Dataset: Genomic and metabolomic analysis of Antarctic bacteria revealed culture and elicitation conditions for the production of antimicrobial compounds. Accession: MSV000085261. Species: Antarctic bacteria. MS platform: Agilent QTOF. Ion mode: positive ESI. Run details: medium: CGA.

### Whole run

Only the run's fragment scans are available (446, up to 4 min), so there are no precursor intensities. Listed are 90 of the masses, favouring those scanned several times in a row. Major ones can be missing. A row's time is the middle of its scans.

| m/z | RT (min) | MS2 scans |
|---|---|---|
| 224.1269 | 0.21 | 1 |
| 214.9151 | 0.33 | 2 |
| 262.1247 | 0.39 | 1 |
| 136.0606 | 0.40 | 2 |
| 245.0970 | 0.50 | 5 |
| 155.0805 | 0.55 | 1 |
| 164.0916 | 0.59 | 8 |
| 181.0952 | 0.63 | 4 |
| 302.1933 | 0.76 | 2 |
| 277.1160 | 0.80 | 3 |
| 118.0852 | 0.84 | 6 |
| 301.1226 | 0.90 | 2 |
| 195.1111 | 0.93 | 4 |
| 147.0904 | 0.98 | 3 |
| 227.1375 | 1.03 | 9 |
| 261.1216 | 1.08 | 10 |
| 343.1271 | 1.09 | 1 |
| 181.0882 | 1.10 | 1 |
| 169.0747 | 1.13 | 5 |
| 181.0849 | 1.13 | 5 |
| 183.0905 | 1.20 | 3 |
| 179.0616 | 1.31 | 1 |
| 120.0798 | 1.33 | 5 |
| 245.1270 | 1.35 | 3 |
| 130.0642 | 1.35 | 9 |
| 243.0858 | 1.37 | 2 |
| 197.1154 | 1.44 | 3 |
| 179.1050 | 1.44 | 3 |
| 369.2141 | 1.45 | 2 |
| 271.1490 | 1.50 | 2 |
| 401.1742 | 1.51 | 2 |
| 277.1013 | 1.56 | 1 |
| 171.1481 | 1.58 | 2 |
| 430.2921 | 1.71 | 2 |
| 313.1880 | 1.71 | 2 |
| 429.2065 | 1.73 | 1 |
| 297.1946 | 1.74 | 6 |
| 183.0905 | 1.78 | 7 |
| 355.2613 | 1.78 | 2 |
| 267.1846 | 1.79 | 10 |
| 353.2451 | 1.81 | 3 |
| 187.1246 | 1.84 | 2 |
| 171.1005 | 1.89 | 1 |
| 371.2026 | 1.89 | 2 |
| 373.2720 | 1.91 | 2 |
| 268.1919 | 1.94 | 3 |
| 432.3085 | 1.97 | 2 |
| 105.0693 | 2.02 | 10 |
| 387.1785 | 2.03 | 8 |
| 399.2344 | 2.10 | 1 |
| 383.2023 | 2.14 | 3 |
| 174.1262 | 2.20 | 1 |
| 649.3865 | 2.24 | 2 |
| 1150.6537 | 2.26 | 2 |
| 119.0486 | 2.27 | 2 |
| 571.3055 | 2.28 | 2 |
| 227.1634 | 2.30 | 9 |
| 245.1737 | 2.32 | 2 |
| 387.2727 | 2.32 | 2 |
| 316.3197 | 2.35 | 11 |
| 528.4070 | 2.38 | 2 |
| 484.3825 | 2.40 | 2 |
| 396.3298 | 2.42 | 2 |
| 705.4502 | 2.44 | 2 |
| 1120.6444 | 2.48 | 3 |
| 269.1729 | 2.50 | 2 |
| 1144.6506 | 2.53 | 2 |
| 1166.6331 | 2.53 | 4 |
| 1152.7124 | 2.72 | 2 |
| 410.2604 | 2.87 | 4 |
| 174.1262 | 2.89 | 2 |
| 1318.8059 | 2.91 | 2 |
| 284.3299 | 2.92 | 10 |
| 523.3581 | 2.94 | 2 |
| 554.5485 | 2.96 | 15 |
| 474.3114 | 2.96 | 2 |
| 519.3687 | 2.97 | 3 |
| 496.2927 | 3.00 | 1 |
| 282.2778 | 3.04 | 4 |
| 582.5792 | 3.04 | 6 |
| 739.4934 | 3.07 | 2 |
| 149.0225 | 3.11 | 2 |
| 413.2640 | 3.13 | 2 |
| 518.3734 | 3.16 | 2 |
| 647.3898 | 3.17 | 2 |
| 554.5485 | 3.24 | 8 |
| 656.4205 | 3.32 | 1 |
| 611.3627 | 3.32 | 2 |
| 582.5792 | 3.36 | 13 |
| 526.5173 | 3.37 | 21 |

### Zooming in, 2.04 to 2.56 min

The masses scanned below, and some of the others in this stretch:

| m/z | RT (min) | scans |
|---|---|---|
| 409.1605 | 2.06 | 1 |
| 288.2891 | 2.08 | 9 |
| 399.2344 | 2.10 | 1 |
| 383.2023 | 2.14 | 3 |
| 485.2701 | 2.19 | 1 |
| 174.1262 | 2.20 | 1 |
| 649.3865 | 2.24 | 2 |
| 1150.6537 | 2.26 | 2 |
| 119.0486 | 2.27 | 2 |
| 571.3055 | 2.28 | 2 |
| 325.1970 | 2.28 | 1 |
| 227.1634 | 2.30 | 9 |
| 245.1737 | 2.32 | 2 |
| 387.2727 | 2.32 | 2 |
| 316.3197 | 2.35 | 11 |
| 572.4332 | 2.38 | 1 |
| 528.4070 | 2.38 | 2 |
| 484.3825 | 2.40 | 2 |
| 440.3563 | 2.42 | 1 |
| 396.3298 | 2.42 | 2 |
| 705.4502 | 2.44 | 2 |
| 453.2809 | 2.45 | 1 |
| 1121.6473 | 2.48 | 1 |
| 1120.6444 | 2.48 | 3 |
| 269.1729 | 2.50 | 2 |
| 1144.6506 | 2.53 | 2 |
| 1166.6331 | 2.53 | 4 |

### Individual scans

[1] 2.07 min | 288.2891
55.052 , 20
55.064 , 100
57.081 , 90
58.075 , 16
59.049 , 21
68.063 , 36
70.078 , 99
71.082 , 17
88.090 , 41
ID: The ion is C17H38NO2+. This scan alone may not settle the call. Much of the strong signal is not assigned to this ion.

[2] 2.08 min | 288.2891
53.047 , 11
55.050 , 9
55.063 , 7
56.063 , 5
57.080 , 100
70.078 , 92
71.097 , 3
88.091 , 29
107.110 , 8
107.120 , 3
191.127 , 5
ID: Ion formula probably C17H38NO2+. This scan alone may not settle the call. Much of the strong signal is not assigned to this ion.

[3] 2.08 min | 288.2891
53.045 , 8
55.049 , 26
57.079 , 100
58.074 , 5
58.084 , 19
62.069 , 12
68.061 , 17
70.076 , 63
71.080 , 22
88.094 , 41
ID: Ion formula probably C17H38NO2+. This scan alone may not settle the call. Much of the strong signal is not assigned to this ion.

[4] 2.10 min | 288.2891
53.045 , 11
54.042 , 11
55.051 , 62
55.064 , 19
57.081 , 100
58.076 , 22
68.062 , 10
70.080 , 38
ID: The ion is C17H38NO2+. This scan alone may not settle the call. Much of the strong signal is not assigned to this ion.

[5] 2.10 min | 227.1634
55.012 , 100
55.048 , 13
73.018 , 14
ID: The ion is C13H23O3+. This scan alone may not settle the call. Much of the strong signal is not assigned to this ion.

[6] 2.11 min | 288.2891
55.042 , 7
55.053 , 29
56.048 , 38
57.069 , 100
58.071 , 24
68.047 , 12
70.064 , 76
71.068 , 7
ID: Ion formula probably C17H38NO2+. (p = 0.72).
Peak assignments: 55.053: C4H7+ | 57.069: C4H9+

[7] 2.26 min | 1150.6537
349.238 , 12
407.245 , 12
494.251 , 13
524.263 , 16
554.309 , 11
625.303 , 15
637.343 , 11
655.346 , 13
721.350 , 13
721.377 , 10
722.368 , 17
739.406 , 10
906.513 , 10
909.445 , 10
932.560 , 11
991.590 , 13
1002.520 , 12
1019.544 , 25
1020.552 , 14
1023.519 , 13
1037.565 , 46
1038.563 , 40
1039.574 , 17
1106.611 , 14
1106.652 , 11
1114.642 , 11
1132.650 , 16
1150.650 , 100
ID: Mass differences fit H2O to 1132.650. No confident formula. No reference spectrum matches.

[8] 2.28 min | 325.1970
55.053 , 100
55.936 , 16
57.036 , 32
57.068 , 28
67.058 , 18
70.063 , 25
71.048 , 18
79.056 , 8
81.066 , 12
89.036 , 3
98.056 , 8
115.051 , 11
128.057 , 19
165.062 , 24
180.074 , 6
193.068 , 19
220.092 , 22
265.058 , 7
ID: By mass alone: 57.068 C4H9+, 55.053 C4H7+. No confident formula. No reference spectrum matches.

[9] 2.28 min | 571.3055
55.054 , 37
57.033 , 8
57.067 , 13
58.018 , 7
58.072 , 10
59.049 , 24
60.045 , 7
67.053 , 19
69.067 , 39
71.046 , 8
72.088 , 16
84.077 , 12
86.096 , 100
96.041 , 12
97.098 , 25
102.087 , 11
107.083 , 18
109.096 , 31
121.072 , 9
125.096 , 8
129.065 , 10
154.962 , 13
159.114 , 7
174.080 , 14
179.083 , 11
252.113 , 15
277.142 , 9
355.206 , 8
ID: By mass alone: 86.096 C5H12N+, 60.045 C2H6NO+, 59.049 C3H7O+, 57.033 C3H5O+, 55.054 C4H7+. Commonly read as 86.096 (leucine or isoleucine immonium), though other structures fit. No confident formula. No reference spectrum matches.

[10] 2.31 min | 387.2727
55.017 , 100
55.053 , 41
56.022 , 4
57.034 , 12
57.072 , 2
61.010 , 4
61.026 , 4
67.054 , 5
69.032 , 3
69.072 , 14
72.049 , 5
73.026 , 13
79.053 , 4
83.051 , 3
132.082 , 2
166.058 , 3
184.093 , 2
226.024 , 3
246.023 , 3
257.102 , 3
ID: By mass alone: 57.034 C3H5O+, 55.053 C4H7+, 55.017 C3H3O+. No confident formula. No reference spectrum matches.

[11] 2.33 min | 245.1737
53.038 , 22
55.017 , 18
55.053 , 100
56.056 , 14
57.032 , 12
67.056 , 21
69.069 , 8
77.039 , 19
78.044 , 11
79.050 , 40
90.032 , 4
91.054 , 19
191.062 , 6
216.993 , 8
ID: Ion formula probably C13H25O4+. (p = 0.73).
Peak assignments: 53.038: C4H5+ | 55.017: C3H3O+ | 55.053: C4H7+ | 57.032: C3H5O+ | 67.056: C5H7+ | 69.069: C5H9+ | 77.039: C6H5+ | 91.054: C7H7+

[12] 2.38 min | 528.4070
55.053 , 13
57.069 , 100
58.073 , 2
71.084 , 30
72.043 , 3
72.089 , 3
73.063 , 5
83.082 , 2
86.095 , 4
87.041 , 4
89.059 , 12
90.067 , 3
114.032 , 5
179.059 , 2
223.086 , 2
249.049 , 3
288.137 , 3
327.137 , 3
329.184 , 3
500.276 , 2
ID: Tentatively CCCCCCCCCCOCCOCCOCCOCCOCCOCCOCCOCCO or a related isomer (C26H54O9, [M+NH4]+). (p = 0.60). Class: Organooxygen compounds.
Peak assignments: 55.053: C4H7+ | 57.069: C4H9+ | 71.084: C5H11+ | 73.063: C4H9O+ | 89.059: C4H9O2+

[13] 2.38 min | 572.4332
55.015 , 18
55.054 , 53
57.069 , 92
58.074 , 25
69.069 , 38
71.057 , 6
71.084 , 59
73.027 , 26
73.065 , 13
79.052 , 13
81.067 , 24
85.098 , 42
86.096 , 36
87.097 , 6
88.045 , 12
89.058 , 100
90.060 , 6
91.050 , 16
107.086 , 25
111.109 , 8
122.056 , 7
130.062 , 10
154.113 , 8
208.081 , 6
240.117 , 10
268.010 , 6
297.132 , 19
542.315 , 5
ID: The ion is C28H62NO10+. (p = 0.99). Class: Organooxygen compounds.
Peak assignments: 55.054: C4H7+ | 57.069: C4H9+ | 69.069: C5H9+ | 71.084: C5H11+ | 73.027: C3H5O2+ | 73.065: C4H9O+ | 79.052: C6H7+ | 107.086: C8H11+ | 208.081: C7H14NO6+

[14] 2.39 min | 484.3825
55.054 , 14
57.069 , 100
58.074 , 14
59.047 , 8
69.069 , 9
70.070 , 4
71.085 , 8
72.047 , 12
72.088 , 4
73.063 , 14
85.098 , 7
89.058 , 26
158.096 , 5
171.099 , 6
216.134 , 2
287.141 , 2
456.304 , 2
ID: Ion C24H54NO8+, likely [M+NH4]+ of C24H50O8; structure open. (p = 0.89). Class: Organooxygen compounds.
Structure candidates for C24H50O8 [M+NH4]+, most likely first: CCCCCCCCCCOCCOCCOCCOCCOCCOCCOCCO (50%) | CC(C)CCCCCCCOCCOCCOCCOCCOCCOCCOCCO (5%) | CCCCCCCCOCCOCCOCCOCCOCCOCCOCCOCC (4%) | other (41%)
Peak assignments: 55.054: C4H7+ | 57.069: C4H9+ | 69.069: C5H9+ | 71.085: C5H11+ | 73.063: C4H9O+ | 89.058: C4H9O2+ | 158.096: C11H12N+ | 171.099: C9H15O3+

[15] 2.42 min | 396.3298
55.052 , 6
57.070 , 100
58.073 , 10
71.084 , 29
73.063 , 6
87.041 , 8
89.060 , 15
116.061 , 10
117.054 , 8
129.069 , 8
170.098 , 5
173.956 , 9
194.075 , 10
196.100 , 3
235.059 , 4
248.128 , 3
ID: Ion formula probably C20H46NO6+. (p = 0.72). Class: Organooxygen compounds.
Structure candidates for C20H42O6 [M+NH4]+, most likely first: 2-[2-[2-[2-(2-decoxyethoxy)ethoxy]ethoxy]ethoxy]ethanol, CCCCCCCCCCOCCOCCOCCOCCOCCO (17%) | CCCCCCCCOCCOCCOCCOCCOCCOCC (6%) | CCCCC(CC)COCCOCCOCCOCCOCCOCC (in silico) (4%) | other (73%)
Peak assignments: 57.070: C4H9+ | 71.084: C5H11+ | 89.060: C4H9O2+ | 117.054: C5H9O3+ | 129.069: C10H9+

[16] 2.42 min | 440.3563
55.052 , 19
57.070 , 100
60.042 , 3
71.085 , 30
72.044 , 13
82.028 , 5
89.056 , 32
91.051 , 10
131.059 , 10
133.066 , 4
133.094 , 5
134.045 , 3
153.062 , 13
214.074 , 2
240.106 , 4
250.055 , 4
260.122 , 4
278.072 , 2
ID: Ion C22H50NO7+, likely [M+NH4]+ of C22H46O7; structure open. (p = 0.81). Class: Organooxygen compounds.
Structure candidates for C22H46O7 [M+NH4]+, most likely first: CCCCCCCCCCOCCOCCOCCOCCOCCOCCO (50%) | other (50%)
Peak assignments: 55.052: C4H7+ | 57.070: C4H9+ | 71.085: C5H11+

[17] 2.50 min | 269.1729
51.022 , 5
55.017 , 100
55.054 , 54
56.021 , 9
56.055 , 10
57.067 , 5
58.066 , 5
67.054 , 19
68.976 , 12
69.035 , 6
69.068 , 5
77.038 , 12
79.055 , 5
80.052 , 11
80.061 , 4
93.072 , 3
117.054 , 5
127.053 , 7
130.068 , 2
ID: Ion C15H25O4+, likely [M+H]+ of C15H24O4; structure open. (p = 0.90).
Peak assignments: 51.022: C4H3+ | 55.017: C3H3O+ | 55.054: C4H7+ | 67.054: C5H7+ | 77.038: C6H5+ | 79.055: C6H7+ | 117.054: C5H9O3+ | 127.053: C10H7+

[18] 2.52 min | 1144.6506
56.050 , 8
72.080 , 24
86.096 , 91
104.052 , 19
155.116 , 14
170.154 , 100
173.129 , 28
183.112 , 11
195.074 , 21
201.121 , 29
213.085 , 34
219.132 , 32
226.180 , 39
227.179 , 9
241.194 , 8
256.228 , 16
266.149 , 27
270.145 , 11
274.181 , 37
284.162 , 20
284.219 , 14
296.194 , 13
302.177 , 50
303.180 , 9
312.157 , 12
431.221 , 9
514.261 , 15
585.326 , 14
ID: By mass alone: 86.096 C5H12N+, 72.080 C4H10N+, 56.050 C3H6N+. Commonly read as 86.096 (leucine or isoleucine immonium), though other structures fit. No confident formula. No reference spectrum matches.

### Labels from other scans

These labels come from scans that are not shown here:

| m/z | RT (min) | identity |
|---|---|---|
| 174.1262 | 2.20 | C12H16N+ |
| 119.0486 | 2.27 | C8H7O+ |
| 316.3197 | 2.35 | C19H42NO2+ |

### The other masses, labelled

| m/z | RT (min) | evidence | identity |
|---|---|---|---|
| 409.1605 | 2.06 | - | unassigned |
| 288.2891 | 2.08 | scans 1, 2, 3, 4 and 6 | probably C17H38NO2+ (the spectrum may be mixed) |
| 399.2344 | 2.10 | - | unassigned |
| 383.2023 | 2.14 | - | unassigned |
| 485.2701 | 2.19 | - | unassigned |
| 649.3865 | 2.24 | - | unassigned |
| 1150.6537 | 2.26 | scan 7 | unassigned |
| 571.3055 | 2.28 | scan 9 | unassigned |
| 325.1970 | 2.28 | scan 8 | unassigned |
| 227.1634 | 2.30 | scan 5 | probably C13H23O3+ (the spectrum may be mixed) |
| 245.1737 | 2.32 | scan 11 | tentatively C13H25O4+ |
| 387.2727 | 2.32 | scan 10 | unassigned |
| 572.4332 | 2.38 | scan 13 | C28H62NO10+, in a PEG-type series, so probably a contaminant |
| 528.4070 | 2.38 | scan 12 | tentatively CCCCCCCCCCOCCOCCOCCOCCOCCOCCOCCOCCO or an isomer, C26H54O9 [M+NH4]+, usually a lab contaminant |
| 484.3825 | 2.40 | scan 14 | probably C24H50O8 [M+NH4]+, in a PEG-type series, so probably a contaminant |
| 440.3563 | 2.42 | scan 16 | probably C22H46O7 [M+NH4]+, in a PEG-type series, so probably a contaminant |
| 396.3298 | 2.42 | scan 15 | tentatively C20H46NO6+, in a PEG-type series, so probably a contaminant |
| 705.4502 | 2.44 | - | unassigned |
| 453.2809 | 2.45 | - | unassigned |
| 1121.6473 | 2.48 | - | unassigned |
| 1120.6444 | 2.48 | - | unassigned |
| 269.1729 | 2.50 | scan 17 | probably C15H24O4 [M+H]+ |
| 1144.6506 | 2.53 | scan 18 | unassigned |
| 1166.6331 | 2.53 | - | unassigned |